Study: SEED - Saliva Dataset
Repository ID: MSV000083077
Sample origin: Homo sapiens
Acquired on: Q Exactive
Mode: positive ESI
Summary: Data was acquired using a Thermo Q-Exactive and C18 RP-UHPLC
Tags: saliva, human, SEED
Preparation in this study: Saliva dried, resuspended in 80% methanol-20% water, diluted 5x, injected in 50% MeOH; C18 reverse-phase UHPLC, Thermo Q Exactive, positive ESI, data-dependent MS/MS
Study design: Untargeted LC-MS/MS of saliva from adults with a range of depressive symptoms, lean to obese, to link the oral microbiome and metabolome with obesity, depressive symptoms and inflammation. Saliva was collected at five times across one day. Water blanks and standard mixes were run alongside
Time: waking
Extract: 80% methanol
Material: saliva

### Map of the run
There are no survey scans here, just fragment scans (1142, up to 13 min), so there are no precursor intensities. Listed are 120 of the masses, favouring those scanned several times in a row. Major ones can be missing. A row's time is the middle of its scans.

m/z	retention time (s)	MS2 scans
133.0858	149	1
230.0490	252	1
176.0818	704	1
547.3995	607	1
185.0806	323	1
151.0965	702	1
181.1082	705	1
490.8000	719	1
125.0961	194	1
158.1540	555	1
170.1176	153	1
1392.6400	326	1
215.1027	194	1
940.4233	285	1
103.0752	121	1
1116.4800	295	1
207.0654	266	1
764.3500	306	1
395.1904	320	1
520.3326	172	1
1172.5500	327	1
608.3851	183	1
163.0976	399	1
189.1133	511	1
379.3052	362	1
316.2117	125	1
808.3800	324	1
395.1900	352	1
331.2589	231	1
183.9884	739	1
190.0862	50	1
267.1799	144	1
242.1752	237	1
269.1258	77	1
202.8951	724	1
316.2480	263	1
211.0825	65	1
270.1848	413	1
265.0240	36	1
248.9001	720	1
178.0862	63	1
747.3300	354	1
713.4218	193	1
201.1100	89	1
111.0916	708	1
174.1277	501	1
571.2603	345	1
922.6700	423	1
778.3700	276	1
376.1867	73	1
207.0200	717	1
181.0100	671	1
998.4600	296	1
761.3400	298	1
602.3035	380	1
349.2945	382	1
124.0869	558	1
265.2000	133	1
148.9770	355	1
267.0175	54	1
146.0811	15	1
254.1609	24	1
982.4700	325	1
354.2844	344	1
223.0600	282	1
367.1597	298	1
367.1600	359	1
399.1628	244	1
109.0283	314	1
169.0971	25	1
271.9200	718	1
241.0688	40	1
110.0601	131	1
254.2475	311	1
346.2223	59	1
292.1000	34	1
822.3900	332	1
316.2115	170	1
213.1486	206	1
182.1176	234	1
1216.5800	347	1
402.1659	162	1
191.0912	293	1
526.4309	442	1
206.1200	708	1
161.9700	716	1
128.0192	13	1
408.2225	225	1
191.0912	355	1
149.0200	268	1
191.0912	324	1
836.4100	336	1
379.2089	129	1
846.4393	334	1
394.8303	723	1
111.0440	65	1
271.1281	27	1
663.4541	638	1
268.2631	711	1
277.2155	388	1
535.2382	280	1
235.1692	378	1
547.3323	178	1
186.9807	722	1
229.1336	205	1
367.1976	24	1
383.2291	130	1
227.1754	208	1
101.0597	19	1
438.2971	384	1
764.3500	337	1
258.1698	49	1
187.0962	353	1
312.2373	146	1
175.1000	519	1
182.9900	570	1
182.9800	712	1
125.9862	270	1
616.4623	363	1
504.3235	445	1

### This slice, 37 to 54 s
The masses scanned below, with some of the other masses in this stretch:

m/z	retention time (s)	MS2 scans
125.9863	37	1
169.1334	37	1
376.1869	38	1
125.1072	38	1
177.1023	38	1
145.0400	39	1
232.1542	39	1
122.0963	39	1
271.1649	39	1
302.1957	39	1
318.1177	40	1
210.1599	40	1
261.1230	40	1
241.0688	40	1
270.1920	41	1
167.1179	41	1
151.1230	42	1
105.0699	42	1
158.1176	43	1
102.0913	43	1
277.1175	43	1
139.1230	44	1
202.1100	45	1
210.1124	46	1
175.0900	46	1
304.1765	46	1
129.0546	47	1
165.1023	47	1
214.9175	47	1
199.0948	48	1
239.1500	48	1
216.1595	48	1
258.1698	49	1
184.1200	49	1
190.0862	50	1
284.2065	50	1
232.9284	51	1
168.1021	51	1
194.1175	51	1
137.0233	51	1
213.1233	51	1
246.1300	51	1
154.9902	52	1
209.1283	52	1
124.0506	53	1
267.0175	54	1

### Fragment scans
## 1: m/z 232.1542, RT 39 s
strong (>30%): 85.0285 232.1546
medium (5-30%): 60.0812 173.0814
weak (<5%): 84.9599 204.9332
C11H22NO4, seen as [M]+: CAR 4:0. (acylcarnitine).
Fragment ions: 60.0812 C3H10N+ | 85.0285 C4H5O2+ | 173.0814 C8H13O4+ | 232.1546 C11H22NO4+ precursor

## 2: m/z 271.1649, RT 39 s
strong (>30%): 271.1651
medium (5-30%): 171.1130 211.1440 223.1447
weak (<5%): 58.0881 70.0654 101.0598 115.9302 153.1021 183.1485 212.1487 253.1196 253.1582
Best ion formula, uncertain: C13H23N2O4+. Estimated probability 0.70. Likely class: Carboxylic acids and derivatives.
Fragment ions: 70.0654 C4H8N+ | 101.0598 C5H9O2+ | 153.1021 C8H13N2O+ | 171.1130 C8H15N2O2+ | 183.1485 C10H19N2O+ | 211.1440 C11H19N2O2+ | 223.1447 C12H19N2O2+ | 271.1651 C13H23N2O4+ precursor

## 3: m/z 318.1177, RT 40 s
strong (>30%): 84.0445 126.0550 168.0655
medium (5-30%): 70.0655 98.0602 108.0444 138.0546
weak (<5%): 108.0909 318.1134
Ion formula C13H20NO8+; adduct and structure open. Estimated probability 1.00.
Fragment ions: 70.0655 C4H8N+ | 84.0445 C4H6NO+ | 98.0602 C5H8NO+ | 108.0444 C6H6NO+ | 126.0550 C6H8NO2+ | 138.0546 C7H8NO2+ | 168.0655 C8H10NO3+

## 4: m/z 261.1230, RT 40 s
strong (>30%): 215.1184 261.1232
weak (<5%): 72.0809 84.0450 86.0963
Ion C14H17N2O3+, likely [M+H]+ of C14H16N2O3; structure open. Estimated probability 0.91.
Fragment ions: 72.0809 C4H10N+ | 84.0450 C4H6NO+ | 86.0963 C5H12N+ | 215.1184 C13H15N2O+ | 261.1232 C14H17N2O3+ precursor

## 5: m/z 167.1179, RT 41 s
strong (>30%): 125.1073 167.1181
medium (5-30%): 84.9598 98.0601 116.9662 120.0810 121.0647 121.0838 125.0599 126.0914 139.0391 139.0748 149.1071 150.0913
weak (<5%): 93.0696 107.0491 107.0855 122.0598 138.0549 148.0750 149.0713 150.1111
Ion formula C9H15N2O+; adduct and structure open. Estimated probability 0.98.
Fragment ions: 93.0696 C7H9+ | 98.0601 C5H8NO+ | 107.0491 C7H7O+ | 107.0855 C8H11+ | 120.0810 C8H10N+ | 121.0647 C8H9O+ | 122.0598 C7H8NO+ | 125.1073 C7H13N2+ | 126.0914 C7H12NO+ | 149.1071 C9H13N2+ | 150.0913 C9H12NO+ | 167.1181 C9H15N2O+ precursor

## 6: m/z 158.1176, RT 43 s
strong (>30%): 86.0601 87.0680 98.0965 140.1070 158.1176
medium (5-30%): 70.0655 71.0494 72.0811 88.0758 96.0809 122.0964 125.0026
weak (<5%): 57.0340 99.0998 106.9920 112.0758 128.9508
Ion C8H16NO2+, likely [M+H]+ of C8H15NO2; structure open. Estimated probability 0.77.
Fragment ions: 70.0655 C4H8N+ | 71.0494 C4H7O+ | 72.0811 C4H10N+ | 86.0601 C4H8NO+ | 88.0758 C4H10NO+ | 96.0809 C6H10N+ | 98.0965 C6H12N+ | 122.0964 C8H12N+ | 140.1070 C8H14NO+ | 158.1176 C8H16NO2+ precursor

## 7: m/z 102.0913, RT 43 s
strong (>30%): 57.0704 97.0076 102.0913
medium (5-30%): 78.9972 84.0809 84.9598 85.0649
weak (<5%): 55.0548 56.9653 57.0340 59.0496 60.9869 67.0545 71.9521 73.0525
Ion formula C5H12NO+; adduct and structure open. Possibly formed in the source. Estimated probability 1.00.
Fragment ions: 55.0548 C4H7+ | 57.0340 C3H5O+ | 57.0704 C4H9+ | 59.0496 C3H7O+ | 67.0545 C5H7+ | 84.0809 C5H10N+ | 85.0649 C5H9O+ | 102.0913 C5H12NO+ precursor

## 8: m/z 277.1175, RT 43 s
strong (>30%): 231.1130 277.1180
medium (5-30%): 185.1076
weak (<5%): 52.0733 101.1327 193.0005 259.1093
Best ion formula, uncertain: C14H17N2O4+. Estimated probability 0.51.
Fragment ions: 185.1076 C12H13N2+ | 231.1130 C13H15N2O2+ | 277.1180 C14H17N2O4+ precursor

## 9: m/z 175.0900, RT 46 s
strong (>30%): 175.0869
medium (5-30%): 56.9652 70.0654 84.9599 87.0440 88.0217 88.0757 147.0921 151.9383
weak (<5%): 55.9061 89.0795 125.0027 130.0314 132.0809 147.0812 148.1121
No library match. Formula: undetermined. Losses from the precursor: C2H7N to 130.0314. Low-mass fragments fit 88.0757 C4H10NO+, 70.0654 C4H8N+.

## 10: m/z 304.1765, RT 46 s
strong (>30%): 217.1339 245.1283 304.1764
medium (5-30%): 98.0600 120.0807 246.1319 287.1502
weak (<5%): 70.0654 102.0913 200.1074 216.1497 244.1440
[M+H]+ of C15H21N5O2; probably N=C(N)NCCCC1NC(=O)C(Cc2ccccc2)NC1=O or a near isomer. Estimated probability 0.75. Likely class: Carboxylic acids and derivatives.
Fragment ions: 98.0600 C5H8NO+ | 120.0807 C8H10N+ | 217.1339 C13H17N2O+ | 245.1283 C14H17N2O2+ | 287.1502 C15H19N4O2+ | 304.1764 C15H22N5O2+ precursor

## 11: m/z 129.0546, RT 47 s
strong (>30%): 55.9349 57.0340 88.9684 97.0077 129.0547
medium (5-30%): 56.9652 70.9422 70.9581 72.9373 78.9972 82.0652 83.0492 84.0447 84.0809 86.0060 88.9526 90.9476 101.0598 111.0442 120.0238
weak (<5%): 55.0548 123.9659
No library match. Formula: undetermined. Losses from the precursor: H2O to 111.0442, CO to 101.0598, CH2O2 to 83.0492. Low-mass fragments fit 111.0442 C6H7O2+, 101.0598 C5H9O2+, 84.0447 C4H6NO+, 83.0492 C5H7O+, 57.0340 C3H5O+.

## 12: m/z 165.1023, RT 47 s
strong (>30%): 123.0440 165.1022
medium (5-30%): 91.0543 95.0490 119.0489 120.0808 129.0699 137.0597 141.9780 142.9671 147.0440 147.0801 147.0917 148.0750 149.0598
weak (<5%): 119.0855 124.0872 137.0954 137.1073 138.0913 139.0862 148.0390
Ion C9H13N2O+, likely [M+H]+ of C9H12N2O; structure open.

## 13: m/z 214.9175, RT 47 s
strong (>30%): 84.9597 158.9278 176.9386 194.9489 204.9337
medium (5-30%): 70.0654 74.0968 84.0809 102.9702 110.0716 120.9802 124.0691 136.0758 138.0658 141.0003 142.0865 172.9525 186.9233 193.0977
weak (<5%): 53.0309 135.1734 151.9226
Reads as inorganic or metal-containing ion. Estimated probability 0.80.

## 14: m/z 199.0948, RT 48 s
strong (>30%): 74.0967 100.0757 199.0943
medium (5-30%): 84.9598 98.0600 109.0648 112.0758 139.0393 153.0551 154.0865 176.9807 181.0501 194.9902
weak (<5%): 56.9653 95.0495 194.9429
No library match. Formula: undetermined. Low-mass fragments fit 154.0865 C8H12NO2+, 153.0551 C8H9O3+, 139.0393 C7H7O3+, 109.0648 C7H9O+.

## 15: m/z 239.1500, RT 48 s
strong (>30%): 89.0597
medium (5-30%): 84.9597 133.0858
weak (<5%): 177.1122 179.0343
[M+H]+ of C10H22O6; best candidate, uncertain: pentaethylene glycol, OCCOCCOCCOCCOCCO. Estimated probability 0.60. Likely class: Organooxygen compounds.
Structure candidates for C10H22O6 [M+H]+, most likely first: pentaethylene glycol, OCCOCCOCCOCCOCCO (0.60) | none of these (0.40)
Fragment ions: 89.0597 C4H9O2+ | 133.0858 C6H13O3+

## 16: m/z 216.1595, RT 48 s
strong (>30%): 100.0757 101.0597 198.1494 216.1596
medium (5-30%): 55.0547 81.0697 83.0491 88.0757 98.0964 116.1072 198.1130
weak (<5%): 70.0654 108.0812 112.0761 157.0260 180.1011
Ion C11H22NO3+, likely [M+H]+ of C11H21NO3; structure open. Estimated probability 0.97.
Fragment ions: 55.0547 C4H7+ | 70.0654 C4H8N+ | 81.0697 C6H9+ | 83.0491 C5H7O+ | 88.0757 C4H10NO+ | 98.0964 C6H12N+ | 100.0757 C5H10NO+ | 101.0597 C5H9O2+ | 108.0812 C7H10N+ | 112.0761 C6H10NO+ | 116.1072 C6H14NO+ | 198.1494 C11H20NO2+ | 216.1596 C11H22NO3+ precursor

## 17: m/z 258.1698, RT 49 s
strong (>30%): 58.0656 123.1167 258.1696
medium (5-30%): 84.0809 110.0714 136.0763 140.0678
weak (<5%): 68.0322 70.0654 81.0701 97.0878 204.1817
Ion C13H24NO4+, likely [M+H]+ of C13H23NO4; structure open. Estimated probability 0.97.
Structure candidates for C13H23NO4 [M+H]+, most likely first: 4-oxo-4-(2,2,6,6-tetramethylpiperidin-4-yl)oxybutanoic acid, CC1(C)CC(OC(=O)CCC(=O)O)CC(C)(C)N1 (0.39) | COC(=O)CC(=O)OC1CC(C)(C)NC(C)(C)C1 (0.07) | none of these (0.54)
Fragment ions: 58.0656 C3H8N+ | 70.0654 C4H8N+ | 81.0701 C6H9+ | 84.0809 C5H10N+ | 123.1167 C9H15+ | 136.0763 C8H10NO+ | 258.1696 C13H24NO4+ precursor

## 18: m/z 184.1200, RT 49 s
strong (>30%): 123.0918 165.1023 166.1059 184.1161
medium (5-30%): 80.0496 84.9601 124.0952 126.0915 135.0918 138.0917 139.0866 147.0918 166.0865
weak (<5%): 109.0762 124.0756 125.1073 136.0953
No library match. Formula: undetermined. Low-mass fragments fit 139.0866 C7H11N2O+, 138.0917 C8H12NO+, 126.0915 C7H12NO+, 123.0918 C7H11N2+.

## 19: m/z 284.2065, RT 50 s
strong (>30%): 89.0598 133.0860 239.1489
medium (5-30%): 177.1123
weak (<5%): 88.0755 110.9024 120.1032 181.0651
[M+NH4]+ of C12H26O6; best candidate, uncertain: 3,6,9,12,15-Pentaoxaheptadecan-1-ol, CCOCCOCCOCCOCCOCCO. Estimated probability 0.54. Likely class: Organooxygen compounds.
Structure candidates for C12H26O6 [M+NH4]+, most likely first: 3,6,9,12,15-Pentaoxaheptadecan-1-ol, CCOCCOCCOCCOCCOCCO (0.54) | none of these (0.46)
Fragment ions: 89.0598 C4H9O2+ | 133.0860 C6H13O3+ | 239.1489 C10H23O6+

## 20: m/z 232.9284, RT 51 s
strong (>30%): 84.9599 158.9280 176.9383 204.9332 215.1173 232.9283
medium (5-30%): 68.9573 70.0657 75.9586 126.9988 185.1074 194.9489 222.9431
Reads as inorganic or metal-containing ion. Estimated probability 0.80.

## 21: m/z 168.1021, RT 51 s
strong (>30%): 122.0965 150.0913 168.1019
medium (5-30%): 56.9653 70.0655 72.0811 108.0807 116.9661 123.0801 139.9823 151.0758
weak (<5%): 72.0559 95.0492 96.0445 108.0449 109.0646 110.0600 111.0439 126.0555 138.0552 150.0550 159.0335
Ion C9H14NO2+, likely [M+H]+ of C9H13NO2; structure open. Estimated probability 0.84.
Fragment ions: 70.0655 C4H8N+ | 72.0811 C4H10N+ | 95.0492 C6H7O+ | 96.0445 C5H6NO+ | 108.0449 C6H6NO+ | 108.0807 C7H10N+ | 109.0646 C7H9O+ | 110.0600 C6H8NO+ | 111.0439 C6H7O2+ | 122.0965 C8H12N+ | 123.0801 C8H11O+ | 126.0555 C6H8NO2+ | 138.0552 C7H8NO2+ | 150.0913 C9H12NO+ | 151.0758 C9H11O2+ | 168.1019 C9H14NO2+ precursor

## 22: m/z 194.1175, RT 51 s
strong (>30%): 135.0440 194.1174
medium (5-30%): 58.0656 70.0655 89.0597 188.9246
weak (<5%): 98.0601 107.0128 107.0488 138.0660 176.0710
[M]+ of C11H16NO2; best candidate, uncertain: (4-carboxyphenyl)methyl-trimethylazanium, C[N+](C)(C)Cc1ccc(C(=O)O)cc1. Estimated probability 0.53.
Structure candidates for C11H16NO2 [M]+, most likely first: (4-carboxyphenyl)methyl-trimethylazanium, C[N+](C)(C)Cc1ccc(C(=O)O)cc1 (0.53) | (3-carboxyphenyl)methyl-trimethylazanium, C[N+](C)(C)Cc1cccc(C(=O)O)c1 (0.06) | none of these (0.41)
Fragment ions: 58.0656 C3H8N+ | 70.0655 C4H8N+ | 98.0601 C5H8NO+ | 107.0488 C7H7O+ | 135.0440 C8H7O2+ | 194.1174 C11H16NO2+ precursor

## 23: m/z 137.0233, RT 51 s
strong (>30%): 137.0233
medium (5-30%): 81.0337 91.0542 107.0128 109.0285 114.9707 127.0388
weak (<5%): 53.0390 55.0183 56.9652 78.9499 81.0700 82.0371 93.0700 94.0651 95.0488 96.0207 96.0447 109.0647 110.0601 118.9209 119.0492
Ion formula C7H5O3+; adduct and structure open. Estimated probability 1.00.
Fragment ions: 53.0390 C4H5+ | 55.0183 C3H3O+ | 81.0337 C5H5O+ | 96.0207 C5H4O2+• | 109.0285 C6H5O2+ | 137.0233 C7H5O3+ precursor

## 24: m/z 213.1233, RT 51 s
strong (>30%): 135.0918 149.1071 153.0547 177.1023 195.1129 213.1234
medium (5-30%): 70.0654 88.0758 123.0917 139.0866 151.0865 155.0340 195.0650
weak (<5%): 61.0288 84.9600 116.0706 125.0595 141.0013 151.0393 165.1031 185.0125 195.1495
Ion C10H17N2O3+, likely [M+H]+ of C10H16N2O3; structure open. Estimated probability 0.94. Likely class: Diazines.
Structure candidates for C10H16N2O3 [M+H]+, most likely first: Cc1cnc(C)c(CC(O)C(O)CO)n1 (in silico) (0.08) | 4-(5,6-dimethylpyrazin-2-yl)butane-1,2,3-triol, Cc1ncc(CC(O)C(O)CO)nc1C (0.07) | Cc1cnc(CC(O)C(O)CO)c(C)n1 (in silico) (0.04) | none of these (0.81)
Fragment ions: 61.0288 C2H5O2+ | 70.0654 C4H8N+ | 88.0758 C4H10NO+ | 116.0706 C5H10NO2+ | 123.0917 C7H11N2+ | 125.0595 C7H9O2+ | 135.0918 C8H11N2+ | 139.0866 C7H11N2O+ | 149.1071 C9H13N2+ | 151.0865 C8H11N2O+ | 153.0547 C8H9O3+ | 165.1031 C9H13N2O+ | 177.1023 C10H13N2O+ | 195.1129 C10H15N2O2+ | 213.1234 C10H17N2O3+ precursor

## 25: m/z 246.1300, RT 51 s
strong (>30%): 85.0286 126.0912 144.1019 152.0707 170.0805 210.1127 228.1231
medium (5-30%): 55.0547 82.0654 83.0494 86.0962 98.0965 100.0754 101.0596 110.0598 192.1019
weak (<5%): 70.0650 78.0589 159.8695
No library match. Formula: undetermined. Low-mass fragments fit 86.0962 C5H12N+, 82.0654 C5H8N+, 55.0547 C4H7+.

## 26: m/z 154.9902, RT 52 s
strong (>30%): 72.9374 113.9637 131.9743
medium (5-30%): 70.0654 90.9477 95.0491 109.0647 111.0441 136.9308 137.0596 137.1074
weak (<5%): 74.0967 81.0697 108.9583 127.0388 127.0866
Reads as inorganic or metal-containing ion. Estimated probability 0.80.

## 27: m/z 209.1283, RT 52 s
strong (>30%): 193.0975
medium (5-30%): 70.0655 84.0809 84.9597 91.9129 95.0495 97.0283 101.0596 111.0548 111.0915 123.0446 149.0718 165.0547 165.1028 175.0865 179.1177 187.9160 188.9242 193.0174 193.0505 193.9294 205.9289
Best ion formula, uncertain: C11H17N2O2+. Estimated probability 0.82.
Fragment ions: 70.0655 C4H8N+ | 84.0809 C5H10N+ | 95.0495 C6H7O+ | 97.0283 C5H5O2+ | 101.0596 C5H9O2+ | 111.0548 C5H7N2O+ | 111.0915 C6H11N2+ | 123.0446 C7H7O2+ | 149.0718 C8H9N2O+ | 165.1028 C9H13N2O+ | 175.0865 C10H11N2O+ | 179.1177 C10H15N2O+ | 193.0975 C10H13N2O2+

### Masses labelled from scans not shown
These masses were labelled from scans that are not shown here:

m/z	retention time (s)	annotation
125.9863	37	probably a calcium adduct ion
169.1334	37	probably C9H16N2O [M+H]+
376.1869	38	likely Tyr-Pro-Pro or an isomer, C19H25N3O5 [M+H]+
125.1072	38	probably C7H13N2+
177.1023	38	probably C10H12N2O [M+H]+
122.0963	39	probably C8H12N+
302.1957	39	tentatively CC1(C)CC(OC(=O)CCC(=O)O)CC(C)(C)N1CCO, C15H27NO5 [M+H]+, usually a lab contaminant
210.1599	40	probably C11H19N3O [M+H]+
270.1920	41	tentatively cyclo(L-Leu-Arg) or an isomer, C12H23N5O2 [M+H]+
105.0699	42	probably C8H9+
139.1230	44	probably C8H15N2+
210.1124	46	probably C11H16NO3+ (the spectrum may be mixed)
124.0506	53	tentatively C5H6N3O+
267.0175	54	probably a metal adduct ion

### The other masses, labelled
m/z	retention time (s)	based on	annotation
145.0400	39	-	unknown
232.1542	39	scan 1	putatively CAR 4:0, C11H22NO4 [M]+
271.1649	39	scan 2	tentatively C13H23N2O4+
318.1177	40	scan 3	C13H20NO8+
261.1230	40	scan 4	probably C14H16N2O3 [M+H]+
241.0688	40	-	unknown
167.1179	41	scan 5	C9H15N2O+
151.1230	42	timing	probably [M+H-H2O]+ of the molecule that gives 169.1334 (C9H16N2O)
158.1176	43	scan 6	probably C8H15NO2 [M+H]+
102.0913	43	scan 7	C5H12NO+
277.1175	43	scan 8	tentatively C14H17N2O4+
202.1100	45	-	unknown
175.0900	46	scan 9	unknown
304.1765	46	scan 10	likely N=C(N)NCCCC1NC(=O)C(Cc2ccccc2)NC1=O or an isomer, C15H21N5O2 [M+H]+
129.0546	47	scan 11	unknown
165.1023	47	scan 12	probably C9H12N2O [M+H]+
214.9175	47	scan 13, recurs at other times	probably an inorganic or metal-containing ion (perhaps background, or a peak's tail)
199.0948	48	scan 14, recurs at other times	unknown (perhaps background, or a peak's tail)
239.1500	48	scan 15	tentatively pentaethylene glycol, C10H22O6 [M+H]+, usually a lab contaminant
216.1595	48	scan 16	probably C11H21NO3 [M+H]+
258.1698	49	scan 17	probably C13H23NO4 [M+H]+
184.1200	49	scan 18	unknown
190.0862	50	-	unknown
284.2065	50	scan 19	tentatively 3,6,9,12,15-Pentaoxaheptadecan-1-ol, C12H26O6 [M+NH4]+, usually a lab contaminant
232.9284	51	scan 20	probably an inorganic or metal-containing ion
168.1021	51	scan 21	probably C9H13NO2 [M+H]+
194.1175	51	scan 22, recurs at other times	tentatively (4-carboxyphenyl)methyl-trimethylazanium, C11H16NO2 [M]+, usually a lab contaminant (perhaps background, or a peak's tail)
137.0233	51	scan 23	C7H5O3+
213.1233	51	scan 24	probably C10H16N2O3 [M+H]+
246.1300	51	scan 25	unknown
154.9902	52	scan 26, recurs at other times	probably an inorganic or metal-containing ion (perhaps background, or a peak's tail)
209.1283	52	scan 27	tentatively C11H17N2O2+

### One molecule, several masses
- At 37 s, 2 masses probably come from one molecule, C9H16N2O: 169.1334 [M+H]+ and 151.1230 [M+H-H2O]+.